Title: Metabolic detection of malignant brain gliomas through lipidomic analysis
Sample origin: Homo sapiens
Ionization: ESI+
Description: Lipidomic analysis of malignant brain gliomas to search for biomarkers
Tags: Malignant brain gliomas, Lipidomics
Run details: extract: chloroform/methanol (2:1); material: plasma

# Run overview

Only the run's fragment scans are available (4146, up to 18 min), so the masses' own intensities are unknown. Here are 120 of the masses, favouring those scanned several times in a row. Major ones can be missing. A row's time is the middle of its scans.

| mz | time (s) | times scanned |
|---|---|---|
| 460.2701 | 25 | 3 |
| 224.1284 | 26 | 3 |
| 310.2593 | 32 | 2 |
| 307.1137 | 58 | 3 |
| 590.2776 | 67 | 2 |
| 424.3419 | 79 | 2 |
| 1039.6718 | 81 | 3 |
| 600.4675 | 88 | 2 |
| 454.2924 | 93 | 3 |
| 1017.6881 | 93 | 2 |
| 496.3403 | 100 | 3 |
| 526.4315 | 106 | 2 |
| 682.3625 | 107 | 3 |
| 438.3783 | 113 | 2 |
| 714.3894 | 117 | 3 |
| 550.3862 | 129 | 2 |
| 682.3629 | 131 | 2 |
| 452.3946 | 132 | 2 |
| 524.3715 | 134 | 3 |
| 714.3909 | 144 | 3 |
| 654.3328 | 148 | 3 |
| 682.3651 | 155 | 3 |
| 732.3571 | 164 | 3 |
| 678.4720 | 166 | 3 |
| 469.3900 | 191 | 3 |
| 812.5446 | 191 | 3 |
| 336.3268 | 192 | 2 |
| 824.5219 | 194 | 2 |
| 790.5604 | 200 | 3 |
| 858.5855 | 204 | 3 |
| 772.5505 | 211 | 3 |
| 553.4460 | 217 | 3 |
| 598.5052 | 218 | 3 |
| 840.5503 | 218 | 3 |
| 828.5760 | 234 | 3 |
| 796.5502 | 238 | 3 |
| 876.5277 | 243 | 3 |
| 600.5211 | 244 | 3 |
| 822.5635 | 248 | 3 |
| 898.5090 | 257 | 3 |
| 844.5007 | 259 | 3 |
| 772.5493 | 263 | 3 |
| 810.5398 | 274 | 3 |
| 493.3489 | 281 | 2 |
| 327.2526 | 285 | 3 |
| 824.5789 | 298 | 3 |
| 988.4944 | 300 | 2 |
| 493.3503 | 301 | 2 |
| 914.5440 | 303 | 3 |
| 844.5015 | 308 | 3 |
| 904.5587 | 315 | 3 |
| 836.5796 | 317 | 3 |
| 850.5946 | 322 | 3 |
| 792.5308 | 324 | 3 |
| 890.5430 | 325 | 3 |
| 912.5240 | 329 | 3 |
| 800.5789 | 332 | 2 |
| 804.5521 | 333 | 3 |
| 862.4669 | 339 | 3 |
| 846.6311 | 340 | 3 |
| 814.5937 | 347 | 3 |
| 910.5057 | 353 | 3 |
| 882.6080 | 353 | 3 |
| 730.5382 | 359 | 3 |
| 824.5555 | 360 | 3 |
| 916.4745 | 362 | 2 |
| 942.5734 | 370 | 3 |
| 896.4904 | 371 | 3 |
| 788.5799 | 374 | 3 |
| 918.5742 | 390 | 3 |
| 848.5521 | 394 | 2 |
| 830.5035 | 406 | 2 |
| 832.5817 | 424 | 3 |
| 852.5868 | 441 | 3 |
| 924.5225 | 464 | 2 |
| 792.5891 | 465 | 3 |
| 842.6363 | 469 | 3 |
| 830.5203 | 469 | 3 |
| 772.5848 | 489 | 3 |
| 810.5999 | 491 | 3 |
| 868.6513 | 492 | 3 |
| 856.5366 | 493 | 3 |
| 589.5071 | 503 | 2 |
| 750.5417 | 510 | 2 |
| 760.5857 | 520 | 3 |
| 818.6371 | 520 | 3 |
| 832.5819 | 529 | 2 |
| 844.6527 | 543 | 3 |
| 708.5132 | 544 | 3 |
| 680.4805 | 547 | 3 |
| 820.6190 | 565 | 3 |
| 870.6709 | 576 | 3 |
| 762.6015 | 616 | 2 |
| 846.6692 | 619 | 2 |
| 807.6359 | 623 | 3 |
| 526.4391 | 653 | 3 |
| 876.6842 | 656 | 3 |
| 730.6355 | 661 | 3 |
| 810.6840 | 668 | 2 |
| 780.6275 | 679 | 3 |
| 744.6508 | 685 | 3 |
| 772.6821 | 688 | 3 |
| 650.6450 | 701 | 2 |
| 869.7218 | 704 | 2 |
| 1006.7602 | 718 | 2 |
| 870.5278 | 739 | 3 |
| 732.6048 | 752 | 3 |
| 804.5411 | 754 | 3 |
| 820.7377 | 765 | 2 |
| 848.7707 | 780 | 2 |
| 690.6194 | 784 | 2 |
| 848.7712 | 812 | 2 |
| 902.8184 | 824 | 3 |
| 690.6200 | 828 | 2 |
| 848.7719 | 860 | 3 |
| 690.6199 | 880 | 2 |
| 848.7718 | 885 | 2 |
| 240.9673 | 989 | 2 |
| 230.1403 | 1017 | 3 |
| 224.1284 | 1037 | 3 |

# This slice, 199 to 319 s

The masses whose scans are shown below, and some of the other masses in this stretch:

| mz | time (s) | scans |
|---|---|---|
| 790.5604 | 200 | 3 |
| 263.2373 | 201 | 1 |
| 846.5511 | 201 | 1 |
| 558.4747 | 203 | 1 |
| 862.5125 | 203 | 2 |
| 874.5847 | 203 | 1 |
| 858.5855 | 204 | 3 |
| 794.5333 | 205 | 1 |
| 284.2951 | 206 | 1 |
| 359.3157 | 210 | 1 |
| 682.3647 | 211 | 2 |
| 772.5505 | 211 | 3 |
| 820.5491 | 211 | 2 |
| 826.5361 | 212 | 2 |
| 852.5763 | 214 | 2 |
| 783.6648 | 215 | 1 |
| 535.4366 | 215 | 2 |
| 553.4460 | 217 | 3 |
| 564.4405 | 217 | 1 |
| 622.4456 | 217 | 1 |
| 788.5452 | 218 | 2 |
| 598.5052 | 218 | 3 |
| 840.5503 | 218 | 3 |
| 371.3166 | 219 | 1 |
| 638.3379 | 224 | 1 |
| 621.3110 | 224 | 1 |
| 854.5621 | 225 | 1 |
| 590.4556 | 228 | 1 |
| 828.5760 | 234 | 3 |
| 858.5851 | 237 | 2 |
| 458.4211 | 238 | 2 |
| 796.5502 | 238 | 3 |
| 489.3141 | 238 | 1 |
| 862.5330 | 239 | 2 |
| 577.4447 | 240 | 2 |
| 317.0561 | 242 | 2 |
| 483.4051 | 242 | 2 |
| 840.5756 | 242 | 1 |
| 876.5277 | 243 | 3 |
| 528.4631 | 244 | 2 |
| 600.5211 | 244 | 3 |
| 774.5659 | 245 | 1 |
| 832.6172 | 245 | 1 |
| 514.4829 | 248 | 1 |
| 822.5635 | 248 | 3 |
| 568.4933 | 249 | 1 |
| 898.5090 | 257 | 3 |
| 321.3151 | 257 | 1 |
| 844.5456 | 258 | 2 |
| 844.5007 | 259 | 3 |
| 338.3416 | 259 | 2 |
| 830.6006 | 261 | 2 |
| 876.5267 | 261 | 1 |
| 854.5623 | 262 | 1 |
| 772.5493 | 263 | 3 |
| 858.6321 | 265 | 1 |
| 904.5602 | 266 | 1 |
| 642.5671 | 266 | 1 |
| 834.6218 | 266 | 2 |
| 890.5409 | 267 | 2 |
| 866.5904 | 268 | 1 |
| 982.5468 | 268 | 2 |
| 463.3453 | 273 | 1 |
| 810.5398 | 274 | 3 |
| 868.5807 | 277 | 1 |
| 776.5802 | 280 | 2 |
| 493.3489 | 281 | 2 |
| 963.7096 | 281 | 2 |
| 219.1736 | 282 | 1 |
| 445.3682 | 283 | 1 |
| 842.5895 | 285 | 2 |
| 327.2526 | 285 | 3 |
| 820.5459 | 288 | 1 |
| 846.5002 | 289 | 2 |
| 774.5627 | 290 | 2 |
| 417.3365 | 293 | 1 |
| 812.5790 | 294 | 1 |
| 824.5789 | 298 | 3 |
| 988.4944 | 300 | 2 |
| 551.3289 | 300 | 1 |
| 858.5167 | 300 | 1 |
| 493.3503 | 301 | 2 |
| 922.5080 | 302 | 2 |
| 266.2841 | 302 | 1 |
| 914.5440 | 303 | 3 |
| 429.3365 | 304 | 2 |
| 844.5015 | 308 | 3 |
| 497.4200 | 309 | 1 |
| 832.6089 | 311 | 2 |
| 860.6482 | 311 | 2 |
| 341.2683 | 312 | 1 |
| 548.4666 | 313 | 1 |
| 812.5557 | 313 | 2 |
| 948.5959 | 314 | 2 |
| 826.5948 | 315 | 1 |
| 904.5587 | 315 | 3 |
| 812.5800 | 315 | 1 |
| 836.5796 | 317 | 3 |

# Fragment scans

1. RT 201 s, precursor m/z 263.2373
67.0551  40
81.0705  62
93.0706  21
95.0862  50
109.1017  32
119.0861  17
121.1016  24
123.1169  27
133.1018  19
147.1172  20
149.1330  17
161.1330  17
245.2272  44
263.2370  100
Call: The ion is C18H31O+. Likely class: Fatty Acyls.
Peak formulas, by exact mass:
  67.0551 C5H7+ loss of C13H24O
  81.0705 C6H9+ loss of C12H22O
  93.0706 C7H9+ loss of C11H22O
  95.0862 C7H11+ loss of C11H20O
  109.1017 C8H13+ loss of C10H18O
  119.0861 C9H11+ loss of C9H20O
  121.1016 C9H13+ loss of C9H18O
  123.1169 C9H15+ loss of C9H16O
  133.1018 C10H13+ loss of C8H18O
  147.1172 C11H15+ loss of C7H16O
  149.1330 C11H17+ loss of C7H14O
  161.1330 C12H17+ loss of C6H14O
  245.2272 C18H29+ loss of H2O
  263.2370 precursor

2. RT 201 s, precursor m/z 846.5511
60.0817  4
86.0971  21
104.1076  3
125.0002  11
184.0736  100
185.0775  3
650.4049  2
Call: Tentatively the lipid PC 36:4;O4 (C44H80NO12P, [M+H]+).
Peak formulas, by exact mass:
  86.0971 C5H12N+
  125.0002 C2H6O4P+

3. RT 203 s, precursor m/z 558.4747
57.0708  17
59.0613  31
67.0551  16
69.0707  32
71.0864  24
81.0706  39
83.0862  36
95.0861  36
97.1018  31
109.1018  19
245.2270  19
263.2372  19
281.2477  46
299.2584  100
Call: C32H64NO6+; most likely C32H60O6 as [M+NH4]+. No structure assigned. This scan alone may not settle the call.
Peak formulas, by exact mass:
  57.0708 C4H9+
  67.0551 C5H7+
  69.0707 C5H9+
  71.0864 C5H11+
  81.0706 C6H9+
  83.0862 C6H11+
  95.0861 C7H11+
  97.1018 C7H13+
  109.1018 C8H13+
  245.2270 C18H29+
  263.2372 C18H31O+
  281.2477 C18H33O2+
  299.2584 C18H35O3+

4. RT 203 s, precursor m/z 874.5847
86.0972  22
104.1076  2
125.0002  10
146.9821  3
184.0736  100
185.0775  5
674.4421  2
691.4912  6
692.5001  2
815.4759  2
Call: Ion formula probably C44H86NNaO12P+. This ion alone may not settle the call.
Peak formulas, by exact mass:
  86.0972 C5H12N+

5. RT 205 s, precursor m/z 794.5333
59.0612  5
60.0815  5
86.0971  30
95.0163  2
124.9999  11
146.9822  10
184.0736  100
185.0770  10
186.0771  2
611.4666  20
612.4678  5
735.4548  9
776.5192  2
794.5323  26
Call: Ion formula probably C44H77NO9P+. This ion alone may not settle the call.
Peak formulas, by exact mass:
  60.0815 C3H10N+
  86.0971 C5H12N+
  124.9999 C2H6O4P+
  794.5323 precursor

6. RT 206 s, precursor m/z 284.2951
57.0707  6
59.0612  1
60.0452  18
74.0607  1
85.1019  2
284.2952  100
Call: C18H38NO+; most likely C18H37NO as [M+H]+. No structure assigned.
Structure candidates for C18H37NO [M+H]+, most likely first:
  N-hexadecylacetamide, CCCCCCCCCCCCCCCCNC(C)=O 0.46
  not listed 0.54
Peak formulas, by exact mass:
  57.0707 C4H9+
  60.0452 C2H6NO+
  74.0607 C3H8NO+
  85.1019 C6H13+ loss of C12H25NO
  284.2952 precursor

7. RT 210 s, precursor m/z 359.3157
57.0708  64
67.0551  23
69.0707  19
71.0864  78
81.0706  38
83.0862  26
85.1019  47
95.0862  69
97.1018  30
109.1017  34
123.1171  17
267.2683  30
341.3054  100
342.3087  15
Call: C21H42O4, seen as [M+H]+: MG 18:0. Class: monoacylglycerol.
Peak formulas, by exact mass:
  57.0708 C4H9+
  67.0551 C5H7+
  69.0707 C5H9+
  71.0864 C5H11+
  81.0706 C6H9+
  83.0862 C6H11+
  85.1019 C6H13+
  95.0862 C7H11+
  97.1018 C7H13+
  109.1017 C8H13+
  123.1171 C9H15+
  267.2683 C18H35O+ loss of C3H8O3
  341.3054 C21H41O3+ loss of H2O

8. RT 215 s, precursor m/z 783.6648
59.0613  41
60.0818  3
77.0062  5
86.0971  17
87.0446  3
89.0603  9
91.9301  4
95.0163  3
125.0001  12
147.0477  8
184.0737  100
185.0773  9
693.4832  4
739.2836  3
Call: Low-mass fragments fit 89.0603 C4H9O2+, 86.0971 C5H12N+, 59.0613 C2H7N2+. No formula scored well. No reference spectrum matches.

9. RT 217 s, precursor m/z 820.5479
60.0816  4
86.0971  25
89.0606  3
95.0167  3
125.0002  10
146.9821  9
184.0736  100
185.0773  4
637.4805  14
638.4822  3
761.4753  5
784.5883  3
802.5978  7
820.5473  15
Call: The ion is C44H80NNaO9P+. Likely class: Glycerophospholipids. This ion alone may not settle the call.
Peak formulas, by exact mass:
  60.0816 C3H10N+
  86.0971 C5H12N+
  146.9821 C2H5NaO4P+
  761.4753 C41H71NaO9P+ loss of C3H9N
  820.5473 precursor

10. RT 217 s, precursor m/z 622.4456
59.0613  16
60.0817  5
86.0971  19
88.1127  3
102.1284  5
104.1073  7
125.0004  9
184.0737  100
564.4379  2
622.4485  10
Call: phosphatidylcholine; PC 24:0; C32H64NO8P; [M+H]+.
Peak formulas, by exact mass:
  60.0817 C3H10N+
  86.0971 C5H12N+
  102.1284 C6H16N+
  104.1073 C5H14NO+
  125.0004 C2H6O4P+
  622.4485 precursor

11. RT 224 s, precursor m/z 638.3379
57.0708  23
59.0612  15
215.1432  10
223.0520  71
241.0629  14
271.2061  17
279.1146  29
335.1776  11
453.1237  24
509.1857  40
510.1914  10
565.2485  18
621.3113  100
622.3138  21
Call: Tentatively CC(C)(C)c1ccc(OP2OCC3(CO2)COP(=O)(Oc2ccc(C(C)(C)C)cc2C(C)(C)C)OC3)c(C(C)(C)C)c1 (C33H50O7P2, [M+NH4]+).
Structure candidates for C33H50O7P2 [M+NH4]+, most likely first:
  CC(C)(C)c1ccc(OP2OCC3(CO2)COP(=O)(Oc2ccc(C(C)(C)C)cc2C(C)(C)C)OC3)c(C(C)(C)C)c1 0.55
  not listed 0.45
Peak formulas, by exact mass:
  57.0708 C4H9+
  215.1432 C15H19O+
  241.0629 C11H14O4P+
  271.2061 C19H27O+
  453.1237 C21H27O7P2+ loss of C12H27N
  509.1857 C25H35O7P2+ loss of C8H19N
  565.2485 C29H43O7P2+ loss of C4H11N
  621.3113 C33H51O7P2+ loss of NH3

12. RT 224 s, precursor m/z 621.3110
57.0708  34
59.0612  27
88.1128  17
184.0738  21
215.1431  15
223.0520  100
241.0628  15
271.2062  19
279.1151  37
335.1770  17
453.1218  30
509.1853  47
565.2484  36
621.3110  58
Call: Elutes with scan 11, and together they fit one molecule, C33H50O7P2, as [M+NH4]+ there and [M+H]+ here. So this ion is probably C33H51O7P2+.
Peak formulas, by exact mass:
  57.0708 C4H9+
  215.1431 C15H19O+
  241.0628 C11H14O4P+
  271.2062 C19H27O+
  453.1218 C21H27O7P2+ loss of C12H24
  509.1853 C25H35O7P2+ loss of C8H16
  565.2484 C29H43O7P2+ loss of C4H8
  621.3110 precursor

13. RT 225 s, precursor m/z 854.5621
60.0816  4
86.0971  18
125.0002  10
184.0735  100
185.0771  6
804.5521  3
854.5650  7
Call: Lipid PC 42:10 (C50H80NO8P, [M+H]+); chains and positions are not fixed.
Peak formulas, by exact mass:
  86.0971 C5H12N+
  125.0002 C2H6O4P+
  854.5650 precursor

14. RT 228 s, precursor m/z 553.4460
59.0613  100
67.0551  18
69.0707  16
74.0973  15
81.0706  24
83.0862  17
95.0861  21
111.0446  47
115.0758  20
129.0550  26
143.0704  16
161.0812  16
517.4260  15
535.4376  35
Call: Neutral losses: H2O to 535.4376, 2 H2O to 517.4260. Low-mass fragments fit 95.0861 C7H11+, 83.0862 C6H11+, 81.0706 C6H9+, 74.0973 C4H12N+, 69.0707 C5H9+, 67.0551 C5H7+, 59.0613 C2H7N2+. Ranked ion formulas (unconfirmed): C28H61N2O8+ 0.17. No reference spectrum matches.

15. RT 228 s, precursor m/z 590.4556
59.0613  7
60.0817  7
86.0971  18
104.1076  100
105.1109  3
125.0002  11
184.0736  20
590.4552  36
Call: The ion is C32H65NO6P+. Likely class: Glycerophospholipids.
Peak formulas, by exact mass:
  60.0817 C3H10N+
  86.0971 C5H12N+
  104.1076 C5H14NO+
  125.0002 C2H6O4P+
  590.4552 precursor

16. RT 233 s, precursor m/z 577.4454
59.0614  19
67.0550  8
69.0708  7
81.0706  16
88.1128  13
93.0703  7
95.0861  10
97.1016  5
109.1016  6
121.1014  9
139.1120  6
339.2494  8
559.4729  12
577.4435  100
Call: Low-mass fragments fit 121.1014 C9H13+, 109.1016 C8H13+, 97.1016 C7H13+, 95.0861 C7H11+, 93.0703 C7H9+, 88.1128 C5H14N+, 81.0706 C6H9+, 69.0708 C5H9+, 67.0550 C5H7+, 59.0614 C2H7N2+. No formula scored well. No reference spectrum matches.

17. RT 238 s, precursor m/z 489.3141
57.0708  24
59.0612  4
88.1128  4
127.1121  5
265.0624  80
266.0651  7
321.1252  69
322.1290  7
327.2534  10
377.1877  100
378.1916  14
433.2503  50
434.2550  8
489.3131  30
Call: C29H46O4P+; most likely C29H45O4P as [M+H]+. No structure assigned. Likely class: Organic phosphoric acids and derivatives.
Peak formulas, by exact mass:
  57.0708 C4H9+
  127.1121 C8H15O+
  265.0624 C13H14O4P+
  321.1252 C17H22O4P+ loss of C12H24
  377.1877 C21H30O4P+ loss of C8H16
  433.2503 C25H38O4P+ loss of C4H8
  489.3131 precursor

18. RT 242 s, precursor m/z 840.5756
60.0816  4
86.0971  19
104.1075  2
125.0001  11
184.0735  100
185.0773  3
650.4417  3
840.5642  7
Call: Ion formula probably C44H84NNaO10P+. This ion alone may not settle the call.
Peak formulas, by exact mass:
  86.0971 C5H12N+

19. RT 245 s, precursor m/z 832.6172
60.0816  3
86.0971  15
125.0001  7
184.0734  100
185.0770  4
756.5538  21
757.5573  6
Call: Formula only (level 4): ion C49H87NO7P+; adduct uncertain.
Peak formulas, by exact mass:
  86.0971 C5H12N+
  125.0001 C2H6O4P+
  756.5538 C46H77O6P+•

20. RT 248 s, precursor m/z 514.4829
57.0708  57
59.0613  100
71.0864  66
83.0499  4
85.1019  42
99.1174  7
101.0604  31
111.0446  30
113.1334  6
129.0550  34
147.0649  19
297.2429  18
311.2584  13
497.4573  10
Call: C31H64NO4+; most likely C31H60O4 as [M+NH4]+. No structure assigned. Likely class: Fatty Acyls.
Structure candidates for C31H60O4 [M+NH4]+, most likely first:
  1-O-dodecyl 6-O-tridecyl hexanedioate, CCCCCCCCCCCCCOC(=O)CCCCC(=O)OCCCCCCCCCCCC 0.11
  CC(C)CCCCCCCCCCOC(=O)CCCCC(=O)OCCCCCCCCCC(C)C (in silico) 0.04
  not listed 0.85
Peak formulas, by exact mass:
  57.0708 C4H9+
  71.0864 C5H11+
  85.1019 C6H13+
  99.1174 C7H15+
  101.0604 C5H9O2+
  111.0446 C6H7O2+
  113.1334 C8H17+
  129.0550 C6H9O3+
  147.0649 C6H11O4+
  497.4573 C31H61O4+ loss of NH3

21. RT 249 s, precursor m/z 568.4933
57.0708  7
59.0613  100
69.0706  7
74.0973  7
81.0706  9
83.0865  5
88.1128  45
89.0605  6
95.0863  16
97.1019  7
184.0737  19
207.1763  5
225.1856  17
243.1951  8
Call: Low-mass fragments fit 97.1019 C7H13+, 95.0863 C7H11+, 89.0605 C4H9O2+, 88.1128 C5H14N+, 81.0706 C6H9+, 74.0973 C4H12N+, 69.0706 C5H9+, 59.0613 C2H7N2+, 57.0708 C4H9+. No formula scored well. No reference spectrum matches.

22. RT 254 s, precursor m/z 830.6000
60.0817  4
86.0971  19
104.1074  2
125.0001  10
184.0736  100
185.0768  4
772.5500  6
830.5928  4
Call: Ion formula probably C49H85NO7P+.
Peak formulas, by exact mass:
  86.0971 C5H12N+
  125.0001 C2H6O4P+

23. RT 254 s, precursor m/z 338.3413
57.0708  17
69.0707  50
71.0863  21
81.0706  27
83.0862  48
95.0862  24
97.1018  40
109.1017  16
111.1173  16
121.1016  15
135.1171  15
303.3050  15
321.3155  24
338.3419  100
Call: FA 22:1 amide, C22H43NO, [M+H]+ (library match). (fatty acid amide).
Peak formulas, by exact mass:
  57.0708 C4H9+
  69.0707 C5H9+
  71.0863 C5H11+
  81.0706 C6H9+
  83.0862 C6H11+
  95.0862 C7H11+
  97.1018 C7H13+
  109.1017 C8H13+
  111.1173 C8H15+
  121.1016 C9H13+
  135.1171 C10H15+
  303.3050 C22H39+ loss of H2O + NH3
  321.3155 C22H41O+ loss of NH3
  338.3419 precursor

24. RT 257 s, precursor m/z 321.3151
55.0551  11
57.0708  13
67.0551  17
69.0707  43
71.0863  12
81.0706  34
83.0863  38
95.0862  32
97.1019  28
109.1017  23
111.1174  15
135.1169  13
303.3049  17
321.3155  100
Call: Comes out with scan 23, and the two masses fit one molecule, C22H43NO, as [M+H]+ there and [M+H-NH3]+ here. That would make the ion C22H41O+.
Peak formulas, by exact mass:
  55.0551 C4H7+
  57.0708 C4H9+
  67.0551 C5H7+
  69.0707 C5H9+
  71.0863 C5H11+
  81.0706 C6H9+
  83.0863 C6H11+
  95.0862 C7H11+
  97.1019 C7H13+
  109.1017 C8H13+
  111.1174 C8H15+
  135.1169 C10H15+ loss of C12H26O
  303.3049 C22H39+ loss of H2O
  321.3155 precursor

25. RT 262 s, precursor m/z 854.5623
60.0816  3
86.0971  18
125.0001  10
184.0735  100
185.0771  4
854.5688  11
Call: Lipid PC 42:10 (C50H80NO8P, [M+H]+); chains and positions are not fixed.
Peak formulas, by exact mass:
  86.0971 C5H12N+
  125.0001 C2H6O4P+
  854.5688 precursor

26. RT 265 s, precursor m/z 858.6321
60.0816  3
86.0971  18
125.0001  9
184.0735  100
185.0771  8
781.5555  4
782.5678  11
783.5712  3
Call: Precursor ion composition C51H89NO7P+; no structure assigned.
Peak formulas, by exact mass:
  86.0971 C5H12N+
  125.0001 C2H6O4P+
  782.5678 C48H79O6P+•

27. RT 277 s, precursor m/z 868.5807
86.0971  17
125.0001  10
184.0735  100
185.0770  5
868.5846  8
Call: Precursor ion composition C51H83NO8P+; no structure assigned.
Peak formulas, by exact mass:
  86.0971 C5H12N+
  125.0001 C2H6O4P+
  868.5846 precursor

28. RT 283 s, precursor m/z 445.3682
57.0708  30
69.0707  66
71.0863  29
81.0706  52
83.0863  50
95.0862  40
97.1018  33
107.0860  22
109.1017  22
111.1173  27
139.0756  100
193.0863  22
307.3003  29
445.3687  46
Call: The ion is C29H49O3+.
Peak formulas, by exact mass:
  57.0708 C4H9+
  69.0707 C5H9+
  71.0863 C5H11+
  81.0706 C6H9+
  83.0863 C6H11+
  95.0862 C7H11+
  97.1018 C7H13+
  107.0860 C8H11+
  109.1017 C8H13+
  111.1173 C8H15+
  139.0756 C8H11O2+
  193.0863 C11H13O3+
  307.3003 C21H39O+ loss of C8H10O2
  445.3687 precursor

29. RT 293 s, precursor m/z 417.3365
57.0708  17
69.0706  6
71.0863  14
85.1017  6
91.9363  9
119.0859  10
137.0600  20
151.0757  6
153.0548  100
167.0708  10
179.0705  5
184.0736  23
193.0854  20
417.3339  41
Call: The ion is C27H45O3+.
Peak formulas, by exact mass:
  57.0708 C4H9+
  69.0706 C5H9+
  71.0863 C5H11+
  85.1017 C6H13+
  119.0859 C9H11+
  137.0600 C8H9O2+
  151.0757 C9H11O2+
  153.0548 C8H9O3+
  167.0708 C9H11O3+
  179.0705 C10H11O3+
  417.3339 precursor

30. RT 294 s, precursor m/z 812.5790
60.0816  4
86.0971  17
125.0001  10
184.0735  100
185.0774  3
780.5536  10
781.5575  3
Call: Ion formula probably C45H83NO9P+.
Peak formulas, by exact mass:
  86.0971 C5H12N+
  125.0001 C2H6O4P+
  780.5536 C44H79NO8P+ loss of CH4O

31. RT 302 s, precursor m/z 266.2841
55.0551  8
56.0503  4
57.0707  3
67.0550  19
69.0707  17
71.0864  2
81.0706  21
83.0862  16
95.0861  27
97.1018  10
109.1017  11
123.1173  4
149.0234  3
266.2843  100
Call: The ion is C18H36N+.
Peak formulas, by exact mass:
  55.0551 C4H7+
  56.0503 C3H6N+
  57.0707 C4H9+
  67.0550 C5H7+ loss of C13H29N
  69.0707 C5H9+ loss of C13H27N
  71.0864 C5H11+ loss of C13H25N
  81.0706 C6H9+ loss of C12H27N
  83.0862 C6H11+ loss of C12H25N
  95.0861 C7H11+ loss of C11H25N
  97.1018 C7H13+ loss of C11H23N
  109.1017 C8H13+ loss of C10H23N
  123.1173 C9H15+ loss of C9H21N
  266.2843 precursor

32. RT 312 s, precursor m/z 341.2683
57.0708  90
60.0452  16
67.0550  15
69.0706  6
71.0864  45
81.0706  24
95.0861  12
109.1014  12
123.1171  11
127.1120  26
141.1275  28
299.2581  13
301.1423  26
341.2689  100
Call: The ion is C20H37O4+.
Peak formulas, by exact mass:
  57.0708 C4H9+
  67.0550 C5H7+
  69.0706 C5H9+
  71.0864 C5H11+
  81.0706 C6H9+
  95.0861 C7H11+
  109.1014 C8H13+
  123.1171 C9H15+
  127.1120 C8H15O+
  141.1275 C9H17O+
  299.2581 C18H35O3+ loss of C2H2O
  341.2689 precursor

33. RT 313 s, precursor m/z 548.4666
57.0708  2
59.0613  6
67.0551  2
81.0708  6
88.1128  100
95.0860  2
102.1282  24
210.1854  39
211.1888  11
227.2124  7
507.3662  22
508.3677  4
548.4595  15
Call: The ion is C32H63NNaO4+. This ion alone may not settle the call.
Peak formulas, by exact mass:
  81.0708 C6H9+
  88.1128 C5H14N+
  102.1282 C6H16N+
  210.1854 C13H24NO+

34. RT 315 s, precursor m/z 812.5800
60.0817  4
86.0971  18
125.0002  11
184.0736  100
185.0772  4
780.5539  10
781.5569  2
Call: Ion formula probably C45H83NO9P+.
Peak formulas, by exact mass:
  86.0971 C5H12N+
  125.0002 C2H6O4P+
  780.5539 C44H79NO8P+ loss of CH4O

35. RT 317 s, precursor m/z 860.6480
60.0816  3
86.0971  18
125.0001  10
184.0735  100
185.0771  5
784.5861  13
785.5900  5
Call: The ion is C51H91NO7P+. Likely class: Glycerophospholipids.
Peak formulas, by exact mass:
  86.0971 C5H12N+
  125.0001 C2H6O4P+
  784.5861 C48H81O6P+•

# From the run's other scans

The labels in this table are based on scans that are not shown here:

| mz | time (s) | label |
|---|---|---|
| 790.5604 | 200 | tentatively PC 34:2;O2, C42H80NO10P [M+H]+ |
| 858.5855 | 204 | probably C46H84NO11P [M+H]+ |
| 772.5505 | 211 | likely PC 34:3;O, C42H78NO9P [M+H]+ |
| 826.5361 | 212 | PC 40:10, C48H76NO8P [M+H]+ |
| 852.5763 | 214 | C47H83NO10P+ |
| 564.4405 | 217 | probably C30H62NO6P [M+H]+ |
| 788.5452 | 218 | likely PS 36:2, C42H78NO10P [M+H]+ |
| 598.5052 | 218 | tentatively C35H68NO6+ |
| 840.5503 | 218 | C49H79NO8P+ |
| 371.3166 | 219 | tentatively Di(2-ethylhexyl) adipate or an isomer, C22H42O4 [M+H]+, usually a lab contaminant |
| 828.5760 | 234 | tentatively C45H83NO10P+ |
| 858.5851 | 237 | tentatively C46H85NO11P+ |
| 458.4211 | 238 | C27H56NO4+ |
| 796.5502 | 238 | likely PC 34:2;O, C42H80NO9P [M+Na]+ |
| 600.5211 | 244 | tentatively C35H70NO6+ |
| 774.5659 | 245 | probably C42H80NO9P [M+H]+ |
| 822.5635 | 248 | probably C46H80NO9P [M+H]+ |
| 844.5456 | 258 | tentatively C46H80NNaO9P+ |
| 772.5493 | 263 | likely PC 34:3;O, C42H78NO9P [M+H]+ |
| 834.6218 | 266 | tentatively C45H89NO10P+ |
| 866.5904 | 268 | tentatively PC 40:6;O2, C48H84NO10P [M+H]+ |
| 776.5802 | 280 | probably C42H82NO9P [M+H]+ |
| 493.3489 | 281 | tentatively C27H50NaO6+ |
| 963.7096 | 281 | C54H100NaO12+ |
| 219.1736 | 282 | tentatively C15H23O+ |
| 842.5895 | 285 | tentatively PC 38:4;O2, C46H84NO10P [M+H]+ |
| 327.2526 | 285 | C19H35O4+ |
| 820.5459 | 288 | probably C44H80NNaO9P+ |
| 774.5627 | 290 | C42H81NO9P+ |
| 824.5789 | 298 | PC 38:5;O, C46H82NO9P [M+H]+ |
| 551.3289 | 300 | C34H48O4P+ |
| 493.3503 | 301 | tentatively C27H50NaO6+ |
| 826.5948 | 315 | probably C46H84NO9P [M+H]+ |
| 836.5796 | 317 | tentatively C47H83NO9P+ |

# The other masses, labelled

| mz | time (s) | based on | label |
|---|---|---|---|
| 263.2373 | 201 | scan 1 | C18H31O+ |
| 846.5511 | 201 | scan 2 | tentatively PC 36:4;O4, C44H80NO12P [M+H]+ |
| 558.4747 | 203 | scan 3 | probably C32H60O6 [M+NH4]+ |
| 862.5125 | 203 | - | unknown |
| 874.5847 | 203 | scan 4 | tentatively C44H86NNaO12P+ |
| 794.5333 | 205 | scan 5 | tentatively C44H77NO9P+ |
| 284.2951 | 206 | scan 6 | probably C18H37NO [M+H]+ |
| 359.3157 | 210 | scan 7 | putatively MG 18:0, C21H42O4 [M+H]+ |
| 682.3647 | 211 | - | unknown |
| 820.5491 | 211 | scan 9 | probably C44H80NNaO9P+ |
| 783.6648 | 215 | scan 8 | unknown |
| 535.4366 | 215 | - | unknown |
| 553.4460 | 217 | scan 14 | unknown |
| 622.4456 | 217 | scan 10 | PC 24:0, C32H64NO8P [M+H]+ |
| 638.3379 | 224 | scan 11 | tentatively CC(C)(C)c1ccc(OP2OCC3(CO2)COP(=O)(Oc2ccc(C(C)(C)C)cc2C(C)(C)C)OC3)c(C(C)(C)C)c1, C33H50O7P2 [M+NH4]+, usually a lab contaminant |
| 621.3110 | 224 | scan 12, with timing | probably [M+H]+ of the molecule that gives 638.3379 (C33H50O7P2), usually a lab contaminant |
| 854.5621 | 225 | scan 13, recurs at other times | PC 42:10, C50H80NO8P [M+H]+ (perhaps background, or a peak's tail) |
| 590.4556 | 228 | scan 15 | C32H65NO6P+ |
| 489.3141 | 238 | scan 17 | probably C29H45O4P [M+H]+ |
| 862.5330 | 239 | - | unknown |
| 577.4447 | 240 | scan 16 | unknown |
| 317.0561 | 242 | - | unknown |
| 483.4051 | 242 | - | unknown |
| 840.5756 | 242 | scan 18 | tentatively C44H84NNaO10P+ |
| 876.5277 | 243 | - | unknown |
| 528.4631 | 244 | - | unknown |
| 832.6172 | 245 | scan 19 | C49H87NO7P+ |
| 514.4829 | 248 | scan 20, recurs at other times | probably C31H60O4 [M+NH4]+ (perhaps background, or a peak's tail) |
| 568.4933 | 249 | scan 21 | unknown |
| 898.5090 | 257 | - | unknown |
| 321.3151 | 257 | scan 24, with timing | probably [M+H-NH3]+ of the molecule that gives 338.3416 (putatively FA 22:1 amide), usually a lab contaminant |
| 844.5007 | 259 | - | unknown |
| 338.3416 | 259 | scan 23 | putatively FA 22:1 amide, C22H43NO [M+H]+, usually a lab contaminant |
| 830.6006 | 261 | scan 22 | tentatively C49H85NO7P+ |
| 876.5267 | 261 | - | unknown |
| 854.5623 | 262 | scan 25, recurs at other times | PC 42:10, C50H80NO8P [M+H]+ (perhaps background, or a peak's tail) |
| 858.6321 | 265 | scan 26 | C51H89NO7P+ |
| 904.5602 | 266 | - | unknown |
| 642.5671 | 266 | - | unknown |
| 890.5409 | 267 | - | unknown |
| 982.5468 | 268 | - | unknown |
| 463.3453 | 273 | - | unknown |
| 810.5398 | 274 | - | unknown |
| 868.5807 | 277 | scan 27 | C51H83NO8P+ |
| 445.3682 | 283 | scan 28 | C29H49O3+ |
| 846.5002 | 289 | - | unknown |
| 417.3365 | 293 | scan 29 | C27H45O3+ |
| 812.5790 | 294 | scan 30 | tentatively C45H83NO9P+ |
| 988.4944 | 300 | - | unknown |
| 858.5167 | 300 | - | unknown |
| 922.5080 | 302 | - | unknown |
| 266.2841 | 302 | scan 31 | C18H36N+ |
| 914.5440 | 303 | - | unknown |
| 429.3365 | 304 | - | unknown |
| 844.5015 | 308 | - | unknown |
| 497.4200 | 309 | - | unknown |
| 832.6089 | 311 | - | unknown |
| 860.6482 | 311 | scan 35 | C51H91NO7P+ |
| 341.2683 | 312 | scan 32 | C20H37O4+ |
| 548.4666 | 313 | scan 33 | probably C32H63NNaO4+ |
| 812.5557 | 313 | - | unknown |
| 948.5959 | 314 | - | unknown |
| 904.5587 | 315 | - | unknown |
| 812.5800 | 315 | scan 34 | tentatively C45H83NO9P+ |

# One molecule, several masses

- At 224 s, 2 masses probably come from one molecule, tentatively CC(C)(C)c1ccc(OP2OCC3(CO2)COP(=O)(Oc2ccc(C(C)(C)C)cc2C(C)(C)C)OC3)c(C(C)(C)C)c1 (C33H50O7P2), usually a lab contaminant: 638.3379 [M+NH4]+ and 621.3110 [M+H]+.
- At 259 s, 2 masses probably come from one molecule, putatively FA 22:1 amide (C22H43NO), usually a lab contaminant: 338.3416 [M+H]+ and 321.3151 [M+H-NH3]+.